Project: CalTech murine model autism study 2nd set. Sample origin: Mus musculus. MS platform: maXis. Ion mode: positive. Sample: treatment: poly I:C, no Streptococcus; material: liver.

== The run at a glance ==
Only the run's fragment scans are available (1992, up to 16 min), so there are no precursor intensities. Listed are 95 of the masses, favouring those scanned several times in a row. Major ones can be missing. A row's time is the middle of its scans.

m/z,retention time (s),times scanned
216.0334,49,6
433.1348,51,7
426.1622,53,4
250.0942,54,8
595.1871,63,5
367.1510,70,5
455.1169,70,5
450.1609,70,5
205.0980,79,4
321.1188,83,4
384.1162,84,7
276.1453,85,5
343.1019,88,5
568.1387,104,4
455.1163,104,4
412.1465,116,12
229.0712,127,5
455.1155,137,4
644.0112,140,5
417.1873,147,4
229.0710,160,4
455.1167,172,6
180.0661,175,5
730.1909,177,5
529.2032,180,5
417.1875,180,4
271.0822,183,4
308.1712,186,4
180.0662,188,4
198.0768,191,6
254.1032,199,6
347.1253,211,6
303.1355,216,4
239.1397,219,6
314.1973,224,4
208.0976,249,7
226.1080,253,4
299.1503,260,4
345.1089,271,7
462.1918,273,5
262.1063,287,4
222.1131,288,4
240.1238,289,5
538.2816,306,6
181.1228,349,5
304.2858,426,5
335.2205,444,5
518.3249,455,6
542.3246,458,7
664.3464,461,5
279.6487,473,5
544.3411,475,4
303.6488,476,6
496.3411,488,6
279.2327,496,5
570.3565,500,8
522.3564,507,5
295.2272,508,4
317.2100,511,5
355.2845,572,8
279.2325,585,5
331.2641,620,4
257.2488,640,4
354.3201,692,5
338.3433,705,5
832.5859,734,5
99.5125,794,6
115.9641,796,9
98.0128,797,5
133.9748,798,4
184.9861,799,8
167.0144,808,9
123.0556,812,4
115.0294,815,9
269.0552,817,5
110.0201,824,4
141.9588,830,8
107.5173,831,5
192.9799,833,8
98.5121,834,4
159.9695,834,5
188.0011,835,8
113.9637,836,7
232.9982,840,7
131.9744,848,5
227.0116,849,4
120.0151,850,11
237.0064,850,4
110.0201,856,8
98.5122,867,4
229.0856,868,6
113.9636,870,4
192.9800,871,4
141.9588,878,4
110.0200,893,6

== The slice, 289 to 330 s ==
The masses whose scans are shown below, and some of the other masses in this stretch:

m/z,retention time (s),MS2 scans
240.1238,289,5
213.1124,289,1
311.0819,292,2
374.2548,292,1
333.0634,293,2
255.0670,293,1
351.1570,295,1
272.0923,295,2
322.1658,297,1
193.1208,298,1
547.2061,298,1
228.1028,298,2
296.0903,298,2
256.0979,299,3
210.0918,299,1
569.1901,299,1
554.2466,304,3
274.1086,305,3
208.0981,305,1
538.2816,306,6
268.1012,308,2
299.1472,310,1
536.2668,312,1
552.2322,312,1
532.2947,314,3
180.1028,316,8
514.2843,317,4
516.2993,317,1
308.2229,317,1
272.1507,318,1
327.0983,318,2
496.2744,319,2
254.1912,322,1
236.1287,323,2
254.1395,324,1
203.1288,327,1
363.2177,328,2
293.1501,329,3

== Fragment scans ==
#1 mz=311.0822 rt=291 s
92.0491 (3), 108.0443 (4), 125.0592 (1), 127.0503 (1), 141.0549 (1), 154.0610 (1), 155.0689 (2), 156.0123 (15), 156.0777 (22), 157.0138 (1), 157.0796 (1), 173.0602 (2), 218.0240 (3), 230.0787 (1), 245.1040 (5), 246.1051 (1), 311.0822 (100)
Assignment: C12H14N4O4S, seen as [M+H]+. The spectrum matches Sulfadimethoxine, COc1cc(NS(=O)(=O)c2ccc(N)cc2)nc(OC)n1 (MSI level 2). Could also be Sulfadoxine (COc1ncnc(NS(=O)(=O)c2ccc(N)cc2)c1OC).
Annotated peaks: 311.0822 = C12H15N4O4S+ precursor; 245.1040 = C12H13N4O2+; 218.0240 = C6H8N3O4S+; 156.0777 = C6H10N3O2+; 156.0123 = C6H6NO2S+; 154.0610 = C6H8N3O2+; 127.0503 = C5H7N2O2+; 108.0443 = C6H6NO+; 92.0491 = C6H6N+

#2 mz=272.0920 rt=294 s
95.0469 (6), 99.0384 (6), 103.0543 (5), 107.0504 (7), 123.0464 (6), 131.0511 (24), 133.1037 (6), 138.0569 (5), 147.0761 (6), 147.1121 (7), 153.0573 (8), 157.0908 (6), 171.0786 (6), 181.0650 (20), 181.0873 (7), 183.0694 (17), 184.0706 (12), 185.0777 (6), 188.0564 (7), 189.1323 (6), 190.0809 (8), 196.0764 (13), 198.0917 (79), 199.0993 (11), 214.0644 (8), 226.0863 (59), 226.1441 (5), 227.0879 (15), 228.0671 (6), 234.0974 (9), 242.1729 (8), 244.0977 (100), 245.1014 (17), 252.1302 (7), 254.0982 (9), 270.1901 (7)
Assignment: Composition C15H14NO4+; not identified further. (p = 0.96).
Annotated peaks: 244.0977 = C14H14NO3+; 228.0671 = C13H10NO3+; 226.0863 = C14H12NO2+; 199.0993 = C13H13NO+•; 198.0917 = C13H12NO+; 196.0764 = C13H10NO+; 183.0694 = C12H9NO+•; 181.0650 = C13H9O+; 107.0504 = C7H7O+; 103.0543 = C8H7+

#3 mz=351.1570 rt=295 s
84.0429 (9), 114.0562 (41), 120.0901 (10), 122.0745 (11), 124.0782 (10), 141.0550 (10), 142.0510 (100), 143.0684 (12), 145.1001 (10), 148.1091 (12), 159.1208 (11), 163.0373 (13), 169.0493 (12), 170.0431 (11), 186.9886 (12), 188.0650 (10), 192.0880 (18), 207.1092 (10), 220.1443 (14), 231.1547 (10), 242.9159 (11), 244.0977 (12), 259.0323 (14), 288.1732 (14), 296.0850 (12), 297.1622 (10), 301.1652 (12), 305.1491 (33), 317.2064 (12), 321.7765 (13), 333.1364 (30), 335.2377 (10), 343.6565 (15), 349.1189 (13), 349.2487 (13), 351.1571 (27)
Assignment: Fragments with one fitting formula: 142.0510 C6H8NO3+, 114.0562 C5H8NO2+.

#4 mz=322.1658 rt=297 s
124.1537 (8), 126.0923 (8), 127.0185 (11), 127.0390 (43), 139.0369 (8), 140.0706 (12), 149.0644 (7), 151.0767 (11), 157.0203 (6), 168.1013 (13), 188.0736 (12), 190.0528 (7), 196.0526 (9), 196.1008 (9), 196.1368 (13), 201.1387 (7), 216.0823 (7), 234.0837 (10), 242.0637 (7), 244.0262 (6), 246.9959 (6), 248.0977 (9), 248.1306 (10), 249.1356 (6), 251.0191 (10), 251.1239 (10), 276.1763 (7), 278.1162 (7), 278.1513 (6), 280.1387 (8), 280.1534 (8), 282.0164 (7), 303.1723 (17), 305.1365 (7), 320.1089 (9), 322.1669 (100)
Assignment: Tentative composition C17H24NO5+.

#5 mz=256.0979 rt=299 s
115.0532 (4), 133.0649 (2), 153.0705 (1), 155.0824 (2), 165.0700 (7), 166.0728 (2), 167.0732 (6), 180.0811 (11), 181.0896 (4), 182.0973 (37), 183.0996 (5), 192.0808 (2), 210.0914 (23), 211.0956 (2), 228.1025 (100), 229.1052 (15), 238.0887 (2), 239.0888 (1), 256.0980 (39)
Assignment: Composition C15H14NO3+; not identified further. (p = 1.00).
Annotated peaks: 256.0980 = C15H14NO3+ precursor; 228.1025 = C14H14NO2+; 210.0914 = C14H12NO+; 182.0973 = C13H12N+; 180.0811 = C13H10N+; 165.0700 = C13H9+

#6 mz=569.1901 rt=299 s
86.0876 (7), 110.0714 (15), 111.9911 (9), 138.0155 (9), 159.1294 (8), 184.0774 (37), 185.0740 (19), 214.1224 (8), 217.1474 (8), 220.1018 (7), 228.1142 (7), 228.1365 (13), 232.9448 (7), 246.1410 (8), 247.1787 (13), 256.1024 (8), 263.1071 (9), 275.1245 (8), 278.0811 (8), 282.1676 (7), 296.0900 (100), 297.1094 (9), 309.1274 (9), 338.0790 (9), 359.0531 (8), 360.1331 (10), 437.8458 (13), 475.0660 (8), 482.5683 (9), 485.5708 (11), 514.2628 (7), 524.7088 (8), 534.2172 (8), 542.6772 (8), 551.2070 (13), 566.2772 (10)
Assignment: Fragments with one fitting formula: 110.0714 C5H8N3+.

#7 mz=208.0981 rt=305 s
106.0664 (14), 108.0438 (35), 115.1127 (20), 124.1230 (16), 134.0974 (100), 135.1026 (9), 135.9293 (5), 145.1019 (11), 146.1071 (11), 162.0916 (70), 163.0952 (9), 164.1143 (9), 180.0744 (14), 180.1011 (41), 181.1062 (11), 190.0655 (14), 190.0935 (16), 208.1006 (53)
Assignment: Neutral losses: CH2O2 to 162.0916, C2H2O3 to 134.0974. Fragments with one fitting formula: 145.1019 C11H13+, 134.0974 C9H12N+.

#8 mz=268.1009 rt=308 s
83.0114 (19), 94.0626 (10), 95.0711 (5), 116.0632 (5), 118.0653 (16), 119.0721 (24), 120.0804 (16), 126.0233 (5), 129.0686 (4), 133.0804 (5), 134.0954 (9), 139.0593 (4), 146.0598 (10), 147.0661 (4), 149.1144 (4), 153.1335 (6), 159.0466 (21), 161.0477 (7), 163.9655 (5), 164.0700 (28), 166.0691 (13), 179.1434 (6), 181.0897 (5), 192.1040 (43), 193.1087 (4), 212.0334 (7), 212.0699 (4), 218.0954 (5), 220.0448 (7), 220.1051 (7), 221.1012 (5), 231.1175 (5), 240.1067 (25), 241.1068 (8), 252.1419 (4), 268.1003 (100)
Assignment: Tentative composition C13H18NO3S+.

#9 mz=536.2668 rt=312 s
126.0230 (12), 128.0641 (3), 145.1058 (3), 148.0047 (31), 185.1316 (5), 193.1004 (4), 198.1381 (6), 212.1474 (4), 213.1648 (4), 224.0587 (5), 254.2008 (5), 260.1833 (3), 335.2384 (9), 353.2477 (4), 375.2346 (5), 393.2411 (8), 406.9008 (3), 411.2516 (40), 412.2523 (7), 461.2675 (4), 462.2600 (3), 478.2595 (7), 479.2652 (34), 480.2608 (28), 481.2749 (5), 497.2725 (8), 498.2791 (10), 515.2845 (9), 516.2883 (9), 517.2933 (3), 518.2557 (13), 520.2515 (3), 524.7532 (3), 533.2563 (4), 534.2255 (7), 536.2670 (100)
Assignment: Composition C26H43NNaO7S+; not identified further. (p = 0.98). Likely class: Steroids and steroid derivatives.
Ranked candidates for C26H43NO7S [M+Na]+: 7-oxo-taurodeoxycholate, CC(CCC(=O)NCCS(=O)(=O)O)C1CCC2C3C(=O)CC4CC(O)CCC4(C)C3CC(O)C12C (15%); CC(CCC(=O)NCCS(=O)(=O)O)C1CCC2C3C(O)CC4CC(=O)CCC4(C)C3CC(O)C12C (3%); none of these (82%)
Annotated peaks: 536.2670 = C26H43NNaO7S+ precursor; 518.2557 = C26H41NNaO6S+; 478.2595 = C24H41NNaO5S+; 411.2516 = C24H36NaO4+; 224.0587 = C7H14NO5S+; 213.1648 = C16H21+; 212.1474 = C12H22NS+; 148.0047 = C2H7NNaO3S+; 145.1058 = C8H17S+; 126.0230 = C2H8NO3S+

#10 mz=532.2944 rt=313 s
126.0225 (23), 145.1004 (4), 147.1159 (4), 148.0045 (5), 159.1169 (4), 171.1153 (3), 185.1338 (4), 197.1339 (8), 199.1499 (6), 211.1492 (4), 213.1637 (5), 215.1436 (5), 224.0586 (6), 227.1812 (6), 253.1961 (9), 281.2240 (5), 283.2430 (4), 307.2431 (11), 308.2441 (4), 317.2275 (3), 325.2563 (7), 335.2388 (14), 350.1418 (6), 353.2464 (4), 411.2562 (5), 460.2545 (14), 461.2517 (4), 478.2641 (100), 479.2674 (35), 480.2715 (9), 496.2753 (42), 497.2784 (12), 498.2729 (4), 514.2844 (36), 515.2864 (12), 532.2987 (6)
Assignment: Tentatively CC(CC(O)C(=O)NCCS(=O)(=O)O)C1CCC2C3C(O)CC4CC(O)CCC4(C)C3CC(O)C12C or a related isomer (C26H45NO8S, [M+H]+). (p = 0.51). Likely class: Steroids and steroid derivatives.
Ranked candidates for C26H45NO8S [M+H]+: CC(CC(O)C(=O)NCCS(=O)(=O)O)C1CCC2C3C(O)CC4CC(O)CCC4(C)C3CC(O)C12C (20%); CC(CC(O)C(=O)NCCS(=O)(=O)O)C1CC(O)C2C3C(O)CC4CC(O)CCC4(C)C3CCC12C (3%); none of these (77%)
Annotated peaks: 532.2987 = C26H46NO8S+ precursor; 514.2844 = C26H44NO7S+; 496.2753 = C26H42NO6S+; 478.2641 = C26H40NO5S+; 460.2545 = C26H38NO4S+; 411.2562 = C23H39O4S+; 353.2464 = C24H33O2+; 335.2388 = C24H31O+; 325.2563 = C20H37OS+; 307.2431 = C23H31+; 253.1961 = C19H25+; 227.1812 = C17H23+; 224.0586 = C7H14NO5S+; 215.1436 = C15H19O+; 213.1637 = C16H21+; 211.1492 = C16H19+; 197.1339 = C15H17+; 185.1338 = C14H17+; 159.1169 = C12H15+; 126.0225 = C2H8NO3S+

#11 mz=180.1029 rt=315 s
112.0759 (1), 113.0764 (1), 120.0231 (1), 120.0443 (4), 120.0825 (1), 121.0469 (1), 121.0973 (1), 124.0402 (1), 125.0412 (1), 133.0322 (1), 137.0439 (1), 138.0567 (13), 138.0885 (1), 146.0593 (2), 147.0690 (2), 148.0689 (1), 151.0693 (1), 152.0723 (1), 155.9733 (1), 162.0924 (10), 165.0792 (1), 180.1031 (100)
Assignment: Ion C10H14NO2+, likely [M+H]+ of C10H13NO2; structure open. This scan alone may not settle the call. (p = 0.92).
Annotated peaks: 180.1031 = C10H14NO2+ precursor; 162.0924 = C10H12NO+; 147.0690 = C9H9NO+•; 124.0402 = C6H6NO2+; 120.0443 = C7H6NO+; 112.0759 = C6H10NO+

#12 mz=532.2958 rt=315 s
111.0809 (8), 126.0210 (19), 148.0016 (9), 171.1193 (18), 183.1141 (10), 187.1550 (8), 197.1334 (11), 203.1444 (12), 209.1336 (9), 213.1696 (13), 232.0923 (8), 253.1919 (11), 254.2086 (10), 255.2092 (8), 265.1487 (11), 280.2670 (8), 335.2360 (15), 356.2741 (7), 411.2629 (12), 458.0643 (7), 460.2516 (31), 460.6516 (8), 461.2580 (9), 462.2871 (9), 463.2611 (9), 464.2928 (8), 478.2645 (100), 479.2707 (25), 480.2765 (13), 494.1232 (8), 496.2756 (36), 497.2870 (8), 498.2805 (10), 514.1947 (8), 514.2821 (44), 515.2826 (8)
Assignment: Composition C26H46NO8S+; not identified further. (p = 0.93).
Ranked candidates for C26H45NO8S [M+H]+: CC(CCC(=O)NCCS(=O)(=O)O)C1CCC2(O)C3C(O)CC4CC(O)CC(O)C4(C)C3CCC12C (13%); CC(CCC(=O)NCCS(=O)(=O)O)C1CCC2C3C(O)CC4C(O)C(O)CCC4(C)C3CC(O)C12C (12%); CC(CCC(=O)NCCS(=O)(=O)O)C1CCC2C3C(O)C(O)C4CC(O)CCC4(C)C3CC(O)C12C (in silico) (4%); none of these (71%)
Annotated peaks: 514.2821 = C26H44NO7S+; 496.2756 = C26H42NO6S+; 478.2645 = C26H40NO5S+; 460.2516 = C26H38NO4S+; 411.2629 = C22H37NO6+•; 335.2360 = C24H31O+; 265.1487 = C12H25O4S+; 209.1336 = C16H17+; 203.1444 = C14H19O+; 197.1334 = C15H17+; 111.0809 = C7H11O+

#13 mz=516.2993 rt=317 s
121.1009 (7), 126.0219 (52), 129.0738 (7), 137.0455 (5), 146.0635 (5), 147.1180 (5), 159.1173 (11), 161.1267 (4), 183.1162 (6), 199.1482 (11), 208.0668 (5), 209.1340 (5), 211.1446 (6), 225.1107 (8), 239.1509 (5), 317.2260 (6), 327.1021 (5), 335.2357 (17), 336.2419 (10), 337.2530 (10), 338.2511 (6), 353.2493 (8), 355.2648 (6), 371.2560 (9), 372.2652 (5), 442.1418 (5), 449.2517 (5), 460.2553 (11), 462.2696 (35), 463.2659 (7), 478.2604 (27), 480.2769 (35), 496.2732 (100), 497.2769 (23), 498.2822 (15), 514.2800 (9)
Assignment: Composition C26H46NO7S+; not identified further.

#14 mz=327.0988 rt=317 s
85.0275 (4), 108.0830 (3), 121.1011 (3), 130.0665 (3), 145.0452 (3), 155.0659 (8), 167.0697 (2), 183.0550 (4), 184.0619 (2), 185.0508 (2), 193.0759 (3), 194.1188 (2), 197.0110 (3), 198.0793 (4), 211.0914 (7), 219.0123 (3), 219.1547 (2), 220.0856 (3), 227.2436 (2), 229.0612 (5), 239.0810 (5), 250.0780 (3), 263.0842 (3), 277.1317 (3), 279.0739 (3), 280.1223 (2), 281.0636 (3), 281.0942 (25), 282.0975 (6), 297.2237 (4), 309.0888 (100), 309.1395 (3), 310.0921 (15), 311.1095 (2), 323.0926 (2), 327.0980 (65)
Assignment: Ion C17H15N2O5+, likely [M+H]+ of C17H14N2O5; structure open. (p = 0.94).
Annotated peaks: 327.0980 = C17H15N2O5+ precursor; 309.0888 = C17H13N2O4+; 281.0942 = C16H13N2O3+; 239.0810 = C14H11N2O2+; 229.0612 = C12H9N2O3+; 183.0550 = C11H7N2O+

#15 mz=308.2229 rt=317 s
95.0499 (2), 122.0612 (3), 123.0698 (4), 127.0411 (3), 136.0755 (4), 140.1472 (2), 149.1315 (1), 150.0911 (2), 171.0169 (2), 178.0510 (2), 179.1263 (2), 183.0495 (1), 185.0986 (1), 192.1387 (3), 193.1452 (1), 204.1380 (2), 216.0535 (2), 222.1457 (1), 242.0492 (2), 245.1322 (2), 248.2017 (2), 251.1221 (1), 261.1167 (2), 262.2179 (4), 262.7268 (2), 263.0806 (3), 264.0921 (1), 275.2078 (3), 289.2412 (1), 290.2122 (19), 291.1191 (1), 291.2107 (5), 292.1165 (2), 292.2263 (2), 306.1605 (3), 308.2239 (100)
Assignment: Ion C18H30NO3+, likely [M+H]+ of C18H29NO3; structure open. (p = 0.82).
Ranked candidates for C18H29NO3 [M+H]+: O=C(O)CC1(CN2CC3(CCCCC3)CC2=O)CCCCC1 (38%); 1-hydroxy-12-(5-hydroxy-6-methylpyridin-2-yl)dodecan-6-one, Cc1nc(CCCCCCC(=O)CCCCCO)ccc1O (12%); none of these (50%)
Annotated peaks: 308.2239 = C18H30NO3+ precursor; 290.2122 = C18H28NO2+; 262.2179 = C17H28NO+; 248.2017 = C16H26NO+; 204.1380 = C13H18NO+; 192.1387 = C12H18NO+; 150.0911 = C9H12NO+; 136.0755 = C8H10NO+; 127.0411 = C9H5N+•; 122.0612 = C7H8NO+; 95.0499 = C6H7O+

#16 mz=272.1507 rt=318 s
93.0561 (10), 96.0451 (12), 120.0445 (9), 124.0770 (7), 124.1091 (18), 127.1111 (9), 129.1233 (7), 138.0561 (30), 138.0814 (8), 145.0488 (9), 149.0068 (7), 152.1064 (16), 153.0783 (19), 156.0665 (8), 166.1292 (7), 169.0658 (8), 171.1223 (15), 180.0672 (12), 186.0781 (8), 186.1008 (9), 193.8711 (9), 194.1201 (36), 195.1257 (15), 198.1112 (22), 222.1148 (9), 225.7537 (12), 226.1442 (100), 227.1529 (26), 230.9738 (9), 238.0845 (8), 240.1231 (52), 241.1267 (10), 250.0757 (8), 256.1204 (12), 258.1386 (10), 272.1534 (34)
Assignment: Tentative composition C13H22NO5+. (p = 0.59).
Annotated peaks: 240.1231 = C12H18NO4+; 226.1442 = C12H20NO3+; 169.0658 = C12H9O+; 156.0665 = C7H10NO3+; 153.0783 = C8H11NO2+•; 152.1064 = C9H14NO+; 138.0561 = C7H8NO2+; 127.1111 = C8H15O+; 124.0770 = C7H10NO+; 120.0445 = C7H6NO+; 96.0451 = C5H6NO+

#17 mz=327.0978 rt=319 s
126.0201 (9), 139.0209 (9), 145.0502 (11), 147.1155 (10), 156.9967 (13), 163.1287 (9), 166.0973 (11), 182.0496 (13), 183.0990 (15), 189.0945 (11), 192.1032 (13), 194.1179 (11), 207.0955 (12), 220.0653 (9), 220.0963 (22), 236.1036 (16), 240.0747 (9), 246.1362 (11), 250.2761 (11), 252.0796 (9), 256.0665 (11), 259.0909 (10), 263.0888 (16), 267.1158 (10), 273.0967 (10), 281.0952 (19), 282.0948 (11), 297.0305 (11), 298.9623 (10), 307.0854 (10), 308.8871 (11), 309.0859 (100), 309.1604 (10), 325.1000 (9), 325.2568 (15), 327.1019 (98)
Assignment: Neutral losses: H2O to 309.0859. Fragments with one fitting formula: 166.0973 C8H12N3O+.

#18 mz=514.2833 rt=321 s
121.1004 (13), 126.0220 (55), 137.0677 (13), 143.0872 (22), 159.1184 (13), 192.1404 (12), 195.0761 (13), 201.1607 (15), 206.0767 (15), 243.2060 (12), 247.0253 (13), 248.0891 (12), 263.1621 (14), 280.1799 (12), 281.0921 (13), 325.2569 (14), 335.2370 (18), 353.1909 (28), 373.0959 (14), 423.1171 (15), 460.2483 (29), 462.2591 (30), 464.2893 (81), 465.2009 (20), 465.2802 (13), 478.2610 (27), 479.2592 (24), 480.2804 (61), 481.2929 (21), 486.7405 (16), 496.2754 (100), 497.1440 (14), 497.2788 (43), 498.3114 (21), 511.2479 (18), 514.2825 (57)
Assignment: Appears at about the same time as scan 10, and together they fit one molecule, C26H45NO8S, as [M+H]+ there and [M+H-H2O]+ here. The ion is then C26H44NO7S+.

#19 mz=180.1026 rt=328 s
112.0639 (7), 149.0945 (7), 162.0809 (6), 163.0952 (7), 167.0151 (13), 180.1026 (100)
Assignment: Tentative composition C10H14NO2+.

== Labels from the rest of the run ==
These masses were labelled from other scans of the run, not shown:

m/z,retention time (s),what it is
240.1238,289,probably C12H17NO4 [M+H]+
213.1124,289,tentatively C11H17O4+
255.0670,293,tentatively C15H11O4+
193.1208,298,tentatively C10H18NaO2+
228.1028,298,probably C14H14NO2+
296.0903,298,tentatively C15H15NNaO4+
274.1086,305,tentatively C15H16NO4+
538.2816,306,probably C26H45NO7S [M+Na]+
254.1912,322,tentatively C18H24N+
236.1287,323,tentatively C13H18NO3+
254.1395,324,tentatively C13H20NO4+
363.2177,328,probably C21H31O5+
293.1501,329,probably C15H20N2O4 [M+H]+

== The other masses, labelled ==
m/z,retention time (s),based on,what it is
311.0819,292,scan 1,"putatively Sulfadimethoxine or an isomer, C12H14N4O4S [M+H]+, often an added standard"
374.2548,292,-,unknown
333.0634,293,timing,"probably [M+Na]+ of the molecule that gives 311.0819 (putatively Sulfadimethoxine or an isomer), often an added standard"
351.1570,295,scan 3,unknown
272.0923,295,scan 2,C15H14NO4+
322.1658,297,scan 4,tentatively C17H24NO5+
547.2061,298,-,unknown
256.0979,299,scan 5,C15H14NO3+
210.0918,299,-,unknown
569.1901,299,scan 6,unknown
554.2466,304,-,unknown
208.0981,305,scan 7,unknown
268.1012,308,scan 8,tentatively C13H18NO3S+
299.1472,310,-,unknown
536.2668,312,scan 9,C26H43NNaO7S+
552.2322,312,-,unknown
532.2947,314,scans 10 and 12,"tentatively CC(CC(O)C(=O)NCCS(=O)(=O)O)C1CCC2C3C(O)CC4CC(O)CCC4(C)C3CC(O)C12C or an isomer, C26H45NO8S [M+H]+"
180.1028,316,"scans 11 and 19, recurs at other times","probably C10H13NO2 [M+H]+ (perhaps background, or a peak's tail)"
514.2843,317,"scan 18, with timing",probably [M+H-H2O]+ of the molecule that gives 532.2947 (C26H45NO8S)
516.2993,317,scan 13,probably C26H46NO7S+
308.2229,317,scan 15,probably C18H29NO3 [M+H]+
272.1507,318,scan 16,tentatively C13H22NO5+
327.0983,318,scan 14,probably C17H14N2O5 [M+H]+
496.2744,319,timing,probably [M+H-2H2O]+ of the molecule that gives 532.2947 (C26H45NO8S)
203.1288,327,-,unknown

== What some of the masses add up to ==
- At 292 s, 2 masses probably come from one molecule, putatively Sulfadimethoxine or an isomer (C12H14N4O4S), often an added standard: 311.0819 [M+H]+ and 333.0634 [M+Na]+.
- At 314 s, 3 masses probably come from one molecule, tentatively CC(CC(O)C(=O)NCCS(=O)(=O)O)C1CCC2C3C(O)CC4CC(O)CCC4(C)C3CC(O)C12C or an isomer (C26H45NO8S): 532.2947 [M+H]+, 514.2843 [M+H-H2O]+ and 496.2744 [M+H-2H2O]+.